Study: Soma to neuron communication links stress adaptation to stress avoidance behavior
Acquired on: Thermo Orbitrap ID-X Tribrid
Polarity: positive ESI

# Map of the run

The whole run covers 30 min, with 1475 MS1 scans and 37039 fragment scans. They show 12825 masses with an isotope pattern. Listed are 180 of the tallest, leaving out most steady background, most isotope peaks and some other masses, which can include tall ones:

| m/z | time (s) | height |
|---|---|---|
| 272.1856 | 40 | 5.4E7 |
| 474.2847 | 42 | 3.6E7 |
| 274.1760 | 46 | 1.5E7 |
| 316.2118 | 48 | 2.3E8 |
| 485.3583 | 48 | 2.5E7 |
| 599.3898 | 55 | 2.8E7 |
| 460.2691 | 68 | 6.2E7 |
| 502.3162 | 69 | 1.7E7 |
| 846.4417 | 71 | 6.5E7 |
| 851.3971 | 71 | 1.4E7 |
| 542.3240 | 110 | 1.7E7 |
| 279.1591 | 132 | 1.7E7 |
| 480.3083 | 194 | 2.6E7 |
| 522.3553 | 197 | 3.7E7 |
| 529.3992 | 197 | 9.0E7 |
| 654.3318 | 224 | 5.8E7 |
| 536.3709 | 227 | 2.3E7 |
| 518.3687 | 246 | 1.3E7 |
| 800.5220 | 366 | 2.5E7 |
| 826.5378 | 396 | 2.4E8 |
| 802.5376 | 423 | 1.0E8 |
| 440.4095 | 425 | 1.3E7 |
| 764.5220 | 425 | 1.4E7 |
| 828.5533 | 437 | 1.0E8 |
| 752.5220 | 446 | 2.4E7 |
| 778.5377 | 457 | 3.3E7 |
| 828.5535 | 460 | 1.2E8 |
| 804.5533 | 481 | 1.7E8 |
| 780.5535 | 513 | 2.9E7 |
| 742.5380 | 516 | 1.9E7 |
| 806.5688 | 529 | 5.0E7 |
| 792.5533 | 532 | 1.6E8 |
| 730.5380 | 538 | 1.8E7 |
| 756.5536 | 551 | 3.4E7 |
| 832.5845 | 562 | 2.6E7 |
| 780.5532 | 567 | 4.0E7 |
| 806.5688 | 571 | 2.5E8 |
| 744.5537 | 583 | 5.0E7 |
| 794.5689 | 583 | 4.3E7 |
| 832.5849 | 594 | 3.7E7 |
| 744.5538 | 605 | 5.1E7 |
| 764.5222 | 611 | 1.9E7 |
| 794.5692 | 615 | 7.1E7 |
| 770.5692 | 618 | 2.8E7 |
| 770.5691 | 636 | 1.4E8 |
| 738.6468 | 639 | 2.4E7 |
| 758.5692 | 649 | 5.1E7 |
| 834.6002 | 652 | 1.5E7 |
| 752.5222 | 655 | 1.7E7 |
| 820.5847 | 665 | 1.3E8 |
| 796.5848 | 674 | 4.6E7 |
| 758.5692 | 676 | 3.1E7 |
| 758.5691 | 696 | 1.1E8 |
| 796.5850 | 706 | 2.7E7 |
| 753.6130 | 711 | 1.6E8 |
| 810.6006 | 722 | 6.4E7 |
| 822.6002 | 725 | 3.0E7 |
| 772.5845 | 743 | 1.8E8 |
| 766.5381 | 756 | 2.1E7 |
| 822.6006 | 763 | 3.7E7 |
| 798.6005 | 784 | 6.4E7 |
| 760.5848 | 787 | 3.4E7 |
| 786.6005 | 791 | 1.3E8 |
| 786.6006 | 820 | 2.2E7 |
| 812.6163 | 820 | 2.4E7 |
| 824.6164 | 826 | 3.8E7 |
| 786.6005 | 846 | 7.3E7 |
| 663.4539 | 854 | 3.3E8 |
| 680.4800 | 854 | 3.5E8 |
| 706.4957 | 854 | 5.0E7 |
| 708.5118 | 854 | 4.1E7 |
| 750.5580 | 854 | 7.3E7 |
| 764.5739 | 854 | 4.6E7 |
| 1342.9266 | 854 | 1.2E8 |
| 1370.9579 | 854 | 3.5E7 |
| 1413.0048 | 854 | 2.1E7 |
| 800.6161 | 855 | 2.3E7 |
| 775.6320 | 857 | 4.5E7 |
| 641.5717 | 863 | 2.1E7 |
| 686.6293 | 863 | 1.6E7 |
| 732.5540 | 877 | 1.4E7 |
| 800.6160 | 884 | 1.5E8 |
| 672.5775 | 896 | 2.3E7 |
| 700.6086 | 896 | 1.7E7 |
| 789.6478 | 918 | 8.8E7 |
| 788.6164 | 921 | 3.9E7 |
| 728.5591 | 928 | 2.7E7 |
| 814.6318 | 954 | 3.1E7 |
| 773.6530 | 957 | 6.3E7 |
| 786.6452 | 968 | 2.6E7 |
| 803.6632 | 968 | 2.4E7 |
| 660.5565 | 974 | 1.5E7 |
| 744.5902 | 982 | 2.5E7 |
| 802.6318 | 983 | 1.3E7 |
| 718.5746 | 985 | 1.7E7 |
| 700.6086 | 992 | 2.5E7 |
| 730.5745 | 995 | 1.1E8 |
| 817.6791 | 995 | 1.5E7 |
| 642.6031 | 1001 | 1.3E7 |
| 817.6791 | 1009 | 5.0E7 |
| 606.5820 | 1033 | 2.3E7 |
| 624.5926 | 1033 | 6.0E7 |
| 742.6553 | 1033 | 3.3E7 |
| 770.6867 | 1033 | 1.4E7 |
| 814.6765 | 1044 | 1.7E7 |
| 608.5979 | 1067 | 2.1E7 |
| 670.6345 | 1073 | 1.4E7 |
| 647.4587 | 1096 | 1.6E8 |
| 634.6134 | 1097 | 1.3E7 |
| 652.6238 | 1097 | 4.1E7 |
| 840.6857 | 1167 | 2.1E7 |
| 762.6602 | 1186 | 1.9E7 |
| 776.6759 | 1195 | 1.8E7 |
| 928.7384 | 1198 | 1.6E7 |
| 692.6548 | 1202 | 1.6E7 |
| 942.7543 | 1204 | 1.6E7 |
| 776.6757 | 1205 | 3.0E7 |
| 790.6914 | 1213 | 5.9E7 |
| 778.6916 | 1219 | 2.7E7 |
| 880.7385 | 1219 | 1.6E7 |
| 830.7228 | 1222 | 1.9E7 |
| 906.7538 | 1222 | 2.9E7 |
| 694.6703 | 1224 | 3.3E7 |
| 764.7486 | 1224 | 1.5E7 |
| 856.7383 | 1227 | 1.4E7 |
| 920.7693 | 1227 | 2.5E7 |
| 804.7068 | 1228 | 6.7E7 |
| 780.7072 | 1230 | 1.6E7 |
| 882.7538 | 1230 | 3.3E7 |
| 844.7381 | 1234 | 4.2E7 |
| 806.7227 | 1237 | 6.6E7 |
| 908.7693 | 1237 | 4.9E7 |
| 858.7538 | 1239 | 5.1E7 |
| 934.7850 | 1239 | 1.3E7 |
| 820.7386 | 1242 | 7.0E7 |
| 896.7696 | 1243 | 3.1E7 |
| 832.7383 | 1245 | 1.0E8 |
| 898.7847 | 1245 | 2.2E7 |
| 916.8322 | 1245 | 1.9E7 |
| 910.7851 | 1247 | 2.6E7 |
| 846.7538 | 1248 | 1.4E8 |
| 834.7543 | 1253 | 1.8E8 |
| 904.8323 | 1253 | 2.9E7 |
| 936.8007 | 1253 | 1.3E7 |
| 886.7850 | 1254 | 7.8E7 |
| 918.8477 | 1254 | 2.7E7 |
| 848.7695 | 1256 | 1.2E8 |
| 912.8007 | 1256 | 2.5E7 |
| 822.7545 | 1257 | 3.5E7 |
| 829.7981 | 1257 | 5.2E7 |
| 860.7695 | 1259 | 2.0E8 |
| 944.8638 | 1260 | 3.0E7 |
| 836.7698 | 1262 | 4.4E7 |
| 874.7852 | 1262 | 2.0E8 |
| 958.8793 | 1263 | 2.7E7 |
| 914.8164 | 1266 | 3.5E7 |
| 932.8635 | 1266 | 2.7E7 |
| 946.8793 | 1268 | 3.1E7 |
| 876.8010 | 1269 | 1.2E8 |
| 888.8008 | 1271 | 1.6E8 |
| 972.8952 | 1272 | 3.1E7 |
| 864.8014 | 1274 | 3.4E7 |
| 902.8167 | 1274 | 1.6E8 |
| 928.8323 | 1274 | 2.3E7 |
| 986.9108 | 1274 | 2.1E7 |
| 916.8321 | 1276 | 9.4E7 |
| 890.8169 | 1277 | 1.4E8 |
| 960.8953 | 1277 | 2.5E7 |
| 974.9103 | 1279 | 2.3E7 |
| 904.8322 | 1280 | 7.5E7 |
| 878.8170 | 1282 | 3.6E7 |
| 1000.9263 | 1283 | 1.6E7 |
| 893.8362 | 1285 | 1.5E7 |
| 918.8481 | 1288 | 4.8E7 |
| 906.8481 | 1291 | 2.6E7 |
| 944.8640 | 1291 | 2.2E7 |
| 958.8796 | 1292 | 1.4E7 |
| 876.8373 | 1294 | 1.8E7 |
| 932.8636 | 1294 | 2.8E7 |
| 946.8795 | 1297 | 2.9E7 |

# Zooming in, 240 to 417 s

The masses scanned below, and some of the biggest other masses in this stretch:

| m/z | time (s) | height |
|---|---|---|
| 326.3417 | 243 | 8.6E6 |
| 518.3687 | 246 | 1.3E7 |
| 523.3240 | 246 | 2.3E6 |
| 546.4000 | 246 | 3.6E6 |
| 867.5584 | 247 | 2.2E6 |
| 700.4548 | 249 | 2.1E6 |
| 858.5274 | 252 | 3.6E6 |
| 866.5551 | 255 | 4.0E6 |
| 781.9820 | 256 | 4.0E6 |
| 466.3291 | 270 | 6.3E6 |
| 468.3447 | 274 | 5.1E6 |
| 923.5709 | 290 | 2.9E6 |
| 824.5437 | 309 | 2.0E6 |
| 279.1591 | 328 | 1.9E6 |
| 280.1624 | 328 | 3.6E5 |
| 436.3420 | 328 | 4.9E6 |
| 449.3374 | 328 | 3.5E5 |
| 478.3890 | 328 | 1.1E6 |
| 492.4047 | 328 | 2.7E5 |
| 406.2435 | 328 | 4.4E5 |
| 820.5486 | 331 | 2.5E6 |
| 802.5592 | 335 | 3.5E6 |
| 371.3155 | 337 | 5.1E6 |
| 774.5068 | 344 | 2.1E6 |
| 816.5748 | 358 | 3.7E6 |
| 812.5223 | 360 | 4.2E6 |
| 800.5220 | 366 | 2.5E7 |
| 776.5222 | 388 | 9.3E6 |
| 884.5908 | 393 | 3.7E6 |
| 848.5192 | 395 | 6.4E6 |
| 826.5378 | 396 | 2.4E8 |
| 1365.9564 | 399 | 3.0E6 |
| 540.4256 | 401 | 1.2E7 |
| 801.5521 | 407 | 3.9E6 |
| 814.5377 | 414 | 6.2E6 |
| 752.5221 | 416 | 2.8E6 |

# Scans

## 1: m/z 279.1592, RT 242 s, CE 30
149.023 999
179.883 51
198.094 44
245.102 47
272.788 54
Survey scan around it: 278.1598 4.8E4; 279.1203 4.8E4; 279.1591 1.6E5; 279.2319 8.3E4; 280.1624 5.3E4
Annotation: Ion formula C16H23O4+; adduct and structure open. (p = 0.92). Likely class: Benzene and substituted derivatives.
Chance of each structure for C16H22O4 [M+H]+: Dibutyl phthalate, CCCCOC(=O)c1ccccc1C(=O)OCCCC 26%; Octyl hydrogen phthalate, CCCCCCCCOC(=O)c1ccccc1C(=O)O 5%; Diisobutyl phthalate, CC(C)COC(=O)c1ccccc1C(=O)OCC(C)C 5%; something else 64%
Peaks: 149.023: C8H5O3+

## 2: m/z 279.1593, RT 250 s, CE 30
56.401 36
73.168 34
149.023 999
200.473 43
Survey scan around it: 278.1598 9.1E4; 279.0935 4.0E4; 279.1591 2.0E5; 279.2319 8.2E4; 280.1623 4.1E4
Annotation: [M+H]+ of C16H22O4; a weak lead is Dibutyl phthalate, CCCCOC(=O)c1ccccc1C(=O)OCCCC or something close to it. (p = 0.58). Likely class: Benzene and substituted derivatives. A better scan would help confirm this.
Chance of each structure for C16H22O4 [M+H]+: Dibutyl phthalate, CCCCOC(=O)c1ccccc1C(=O)OCCCC 29%; Diisobutyl phthalate, CC(C)COC(=O)c1ccccc1C(=O)OCC(C)C 6%; Octyl hydrogen phthalate, CCCCCCCCOC(=O)c1ccccc1C(=O)O 5%; something else 60%
Peaks: 149.023: C8H5O3+

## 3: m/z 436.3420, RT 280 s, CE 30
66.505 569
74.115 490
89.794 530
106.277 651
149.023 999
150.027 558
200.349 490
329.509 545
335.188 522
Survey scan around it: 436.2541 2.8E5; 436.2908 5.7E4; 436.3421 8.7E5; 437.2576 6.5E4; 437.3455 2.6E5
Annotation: Ion formula probably C26H46NO4+. Much of the strong signal is not assigned to this ion.

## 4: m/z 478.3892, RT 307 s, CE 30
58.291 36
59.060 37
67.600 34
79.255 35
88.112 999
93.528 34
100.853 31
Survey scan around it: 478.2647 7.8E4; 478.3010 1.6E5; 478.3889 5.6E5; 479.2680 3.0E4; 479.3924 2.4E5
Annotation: Ion formula probably C29H52NO4+. (p = 0.68). Likely class: Steroids and steroid derivatives.
Peaks: 88.112: C5H14N+

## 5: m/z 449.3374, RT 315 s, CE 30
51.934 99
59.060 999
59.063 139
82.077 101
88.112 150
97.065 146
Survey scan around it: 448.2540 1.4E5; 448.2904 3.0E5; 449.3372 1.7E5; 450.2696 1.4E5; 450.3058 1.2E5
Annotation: Ion formula probably C26H45N2O4+. A better scan would help confirm this. (p = 0.82).
Peaks: 97.065: C6H9O+; 88.112: C5H14N+; 59.060: C2H7N2+

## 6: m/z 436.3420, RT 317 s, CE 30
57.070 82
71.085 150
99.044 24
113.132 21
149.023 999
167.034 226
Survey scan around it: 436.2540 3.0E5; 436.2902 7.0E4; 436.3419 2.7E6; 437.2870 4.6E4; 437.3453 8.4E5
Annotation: Likely formula C26H42O4 ([M+NH4]+, ion C26H46NO4+). (p = 0.93). Likely class: Benzene and substituted derivatives.
Chance of each structure for C26H42O4 [M+NH4]+: Dinonyl phthalate, CCCCCCCCCOC(=O)c1ccccc1C(=O)OCCCCCCCCC 11%; Octyl decyl phthalate, CCCCCCCCCCOC(=O)c1ccccc1C(=O)OCCCCCCCC 5%; 1-O-heptyl 2-O-undecyl benzene-1,2-dicarboxylate, CCCCCCCCCCCOC(=O)c1ccccc1C(=O)OCCCCCCC 4%; bis(2-ethylheptyl) benzene-1,2-dicarboxylate, CCCCCC(CC)COC(=O)c1ccccc1C(=O)OCC(CC)CCCCC 3%; something else 77%
Peaks: 167.034: C8H7O4+; 149.023: C8H5O3+; 71.085: C5H11+; 57.070: C4H9+

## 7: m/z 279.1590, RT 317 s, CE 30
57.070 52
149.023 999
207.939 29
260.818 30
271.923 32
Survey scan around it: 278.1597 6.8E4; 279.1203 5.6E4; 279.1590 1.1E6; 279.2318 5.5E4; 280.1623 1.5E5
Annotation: Likely formula C16H22O4 ([M+H]+, ion C16H23O4+). (p = 0.82). Likely class: Benzene and substituted derivatives.
Peaks: 149.023: C8H5O3+; 57.070: C4H9+

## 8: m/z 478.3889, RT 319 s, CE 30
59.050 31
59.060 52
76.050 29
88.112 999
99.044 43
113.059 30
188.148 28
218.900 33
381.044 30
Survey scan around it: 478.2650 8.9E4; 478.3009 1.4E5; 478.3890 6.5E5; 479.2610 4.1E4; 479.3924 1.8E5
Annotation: Ion formula probably C29H52NO4+. (p = 0.76).
Peaks: 99.044: C5H7O2+; 88.112: C5H14N+

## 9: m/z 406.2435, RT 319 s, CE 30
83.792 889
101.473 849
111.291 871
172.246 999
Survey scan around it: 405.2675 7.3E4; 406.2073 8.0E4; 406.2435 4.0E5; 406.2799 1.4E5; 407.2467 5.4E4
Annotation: Ion formula probably C19H36NO8+. A better scan would help confirm this. Much of the strong signal is not assigned to this ion.

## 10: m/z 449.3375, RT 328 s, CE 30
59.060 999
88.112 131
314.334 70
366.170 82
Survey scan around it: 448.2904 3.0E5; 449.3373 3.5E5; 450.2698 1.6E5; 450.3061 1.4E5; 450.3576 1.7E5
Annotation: Ion formula probably C26H45N2O4+. A better scan would help confirm this. (p = 0.86).
Peaks: 88.112: C5H14N+; 59.060: C2H7N2+

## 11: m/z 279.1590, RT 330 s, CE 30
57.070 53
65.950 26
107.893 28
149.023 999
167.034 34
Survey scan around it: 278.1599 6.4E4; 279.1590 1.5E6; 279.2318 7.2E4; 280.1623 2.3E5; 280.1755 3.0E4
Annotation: Likely formula C16H22O4 ([M+H]+, ion C16H23O4+). (p = 0.73). Likely class: Benzene and substituted derivatives.
Chance of each structure for C16H22O4 [M+H]+: Dibutyl phthalate, CCCCOC(=O)c1ccccc1C(=O)OCCCC 26%; Diisobutyl phthalate, CC(C)COC(=O)c1ccccc1C(=O)OCC(C)C 9%; Octyl hydrogen phthalate, CCCCCCCCOC(=O)c1ccccc1C(=O)O 7%; something else 58%
Peaks: 149.023: C8H5O3+; 57.070: C4H9+

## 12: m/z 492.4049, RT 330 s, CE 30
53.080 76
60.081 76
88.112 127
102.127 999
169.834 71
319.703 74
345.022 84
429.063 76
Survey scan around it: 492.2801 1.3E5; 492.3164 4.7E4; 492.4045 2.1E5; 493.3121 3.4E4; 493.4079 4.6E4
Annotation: Ion formula probably C30H54NO4+. A better scan would help confirm this. (p = 0.84).
Peaks: 102.127: C6H16N+; 88.112: C5H14N+; 60.081: C3H10N+

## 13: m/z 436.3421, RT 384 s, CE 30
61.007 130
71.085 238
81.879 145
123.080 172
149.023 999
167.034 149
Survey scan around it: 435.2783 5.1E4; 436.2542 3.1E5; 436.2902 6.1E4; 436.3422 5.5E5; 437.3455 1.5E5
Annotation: Likely formula C26H42O4 ([M+NH4]+, ion C26H46NO4+). (p = 0.91). Likely class: Benzene and substituted derivatives.
Chance of each structure for C26H42O4 [M+NH4]+: Dinonyl phthalate, CCCCCCCCCOC(=O)c1ccccc1C(=O)OCCCCCCCCC 11%; Octyl decyl phthalate, CCCCCCCCCCOC(=O)c1ccccc1C(=O)OCCCCCCCC 5%; 1-O-heptyl 2-O-undecyl benzene-1,2-dicarboxylate, CCCCCCCCCCCOC(=O)c1ccccc1C(=O)OCCCCCCC 4%; bis(2-ethylheptyl) benzene-1,2-dicarboxylate, CCCCCC(CC)COC(=O)c1ccccc1C(=O)OCC(CC)CCCCC 3%; something else 77%
Peaks: 167.034: C8H7O4+; 149.023: C8H5O3+; 123.080: C8H11O+; 71.085: C5H11+

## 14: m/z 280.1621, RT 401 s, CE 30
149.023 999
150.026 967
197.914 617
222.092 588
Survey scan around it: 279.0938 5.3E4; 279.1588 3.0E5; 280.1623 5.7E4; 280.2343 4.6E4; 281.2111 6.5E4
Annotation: Ion formula C16H23O4+; adduct and structure open. What was isolated is the M+1 isotope of that ion.

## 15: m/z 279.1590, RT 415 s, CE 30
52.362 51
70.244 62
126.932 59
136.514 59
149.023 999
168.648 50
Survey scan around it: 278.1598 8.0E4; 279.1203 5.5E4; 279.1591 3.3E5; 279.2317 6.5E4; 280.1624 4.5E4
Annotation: Ion formula C16H23O4+; adduct and structure open. (p = 0.98). Likely class: Benzene and substituted derivatives. A better scan would help confirm this.
Chance of each structure for C16H22O4 [M+H]+: Diisobutyl phthalate, CC(C)COC(=O)c1ccccc1C(=O)OCC(C)C 23%; Dibutyl phthalate, CCCCOC(=O)c1ccccc1C(=O)OCCCC 12%; Octyl hydrogen phthalate, CCCCCCCCOC(=O)c1ccccc1C(=O)O 4%; 2-Methyl butyl propyl phthalate, CCCOC(=O)c1ccccc1C(=O)OCC(C)CC 3%; something else 58%
Peaks: 149.023: C8H5O3+

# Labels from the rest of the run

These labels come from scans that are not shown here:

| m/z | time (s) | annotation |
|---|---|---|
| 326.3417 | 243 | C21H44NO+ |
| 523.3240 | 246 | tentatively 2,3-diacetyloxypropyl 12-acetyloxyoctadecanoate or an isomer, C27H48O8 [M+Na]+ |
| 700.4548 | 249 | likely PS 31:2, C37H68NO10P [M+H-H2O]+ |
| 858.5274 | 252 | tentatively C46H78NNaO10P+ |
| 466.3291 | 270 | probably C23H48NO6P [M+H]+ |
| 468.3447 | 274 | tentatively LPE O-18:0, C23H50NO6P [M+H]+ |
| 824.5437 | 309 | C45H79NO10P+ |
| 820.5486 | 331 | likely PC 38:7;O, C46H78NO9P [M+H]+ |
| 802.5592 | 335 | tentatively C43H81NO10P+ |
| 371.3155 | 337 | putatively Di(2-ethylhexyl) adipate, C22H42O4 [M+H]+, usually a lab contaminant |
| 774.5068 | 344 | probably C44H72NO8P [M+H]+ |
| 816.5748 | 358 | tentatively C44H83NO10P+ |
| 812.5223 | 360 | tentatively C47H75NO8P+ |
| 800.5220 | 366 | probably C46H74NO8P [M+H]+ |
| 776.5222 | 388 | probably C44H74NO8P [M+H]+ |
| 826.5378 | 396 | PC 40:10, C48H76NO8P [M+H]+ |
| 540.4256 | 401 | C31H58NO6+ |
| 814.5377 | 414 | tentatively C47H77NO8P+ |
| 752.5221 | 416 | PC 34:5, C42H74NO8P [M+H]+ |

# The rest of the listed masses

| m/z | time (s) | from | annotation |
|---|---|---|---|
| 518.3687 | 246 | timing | probably [M+NH4]+ of the molecule that gives 523.3240 (C27H48O8) |
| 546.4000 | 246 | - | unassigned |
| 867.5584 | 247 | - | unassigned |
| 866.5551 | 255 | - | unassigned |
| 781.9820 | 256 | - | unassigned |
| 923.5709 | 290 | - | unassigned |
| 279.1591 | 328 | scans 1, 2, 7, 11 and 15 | tentatively Dibutyl phthalate or an isomer, C16H22O4 [M+H]+, usually a lab contaminant |
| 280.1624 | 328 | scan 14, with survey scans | probably an isotope peak of 279.1591 |
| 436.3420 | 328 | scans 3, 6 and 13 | probably C26H42O4 [M+NH4]+ |
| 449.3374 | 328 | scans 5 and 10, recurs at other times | tentatively C26H45N2O4+ (perhaps background, or a peak's tail) |
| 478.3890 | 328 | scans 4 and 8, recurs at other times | tentatively C29H52NO4+ (perhaps background, or a peak's tail) |
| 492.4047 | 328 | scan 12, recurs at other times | tentatively C30H54NO4+ (perhaps background, or a peak's tail) |
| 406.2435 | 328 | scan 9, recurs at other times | tentatively C19H36NO8+ (the spectrum may be mixed) (perhaps background, or a peak's tail) |
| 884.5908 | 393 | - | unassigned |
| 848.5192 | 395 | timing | probably [M+Na]+ of the molecule that gives 826.5378 (PC 40:10) |
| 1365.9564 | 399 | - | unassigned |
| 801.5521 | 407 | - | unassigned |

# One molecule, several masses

- At 246 s, 2 masses probably come from one molecule, tentatively 2,3-diacetyloxypropyl 12-acetyloxyoctadecanoate or an isomer (C27H48O8): 523.3240 [M+Na]+ and 518.3687 [M+NH4]+.
- At 396 s, 2 masses probably come from one molecule, PC 40:10 (C48H76NO8P): 826.5378 [M+H]+ and 848.5192 [M+Na]+.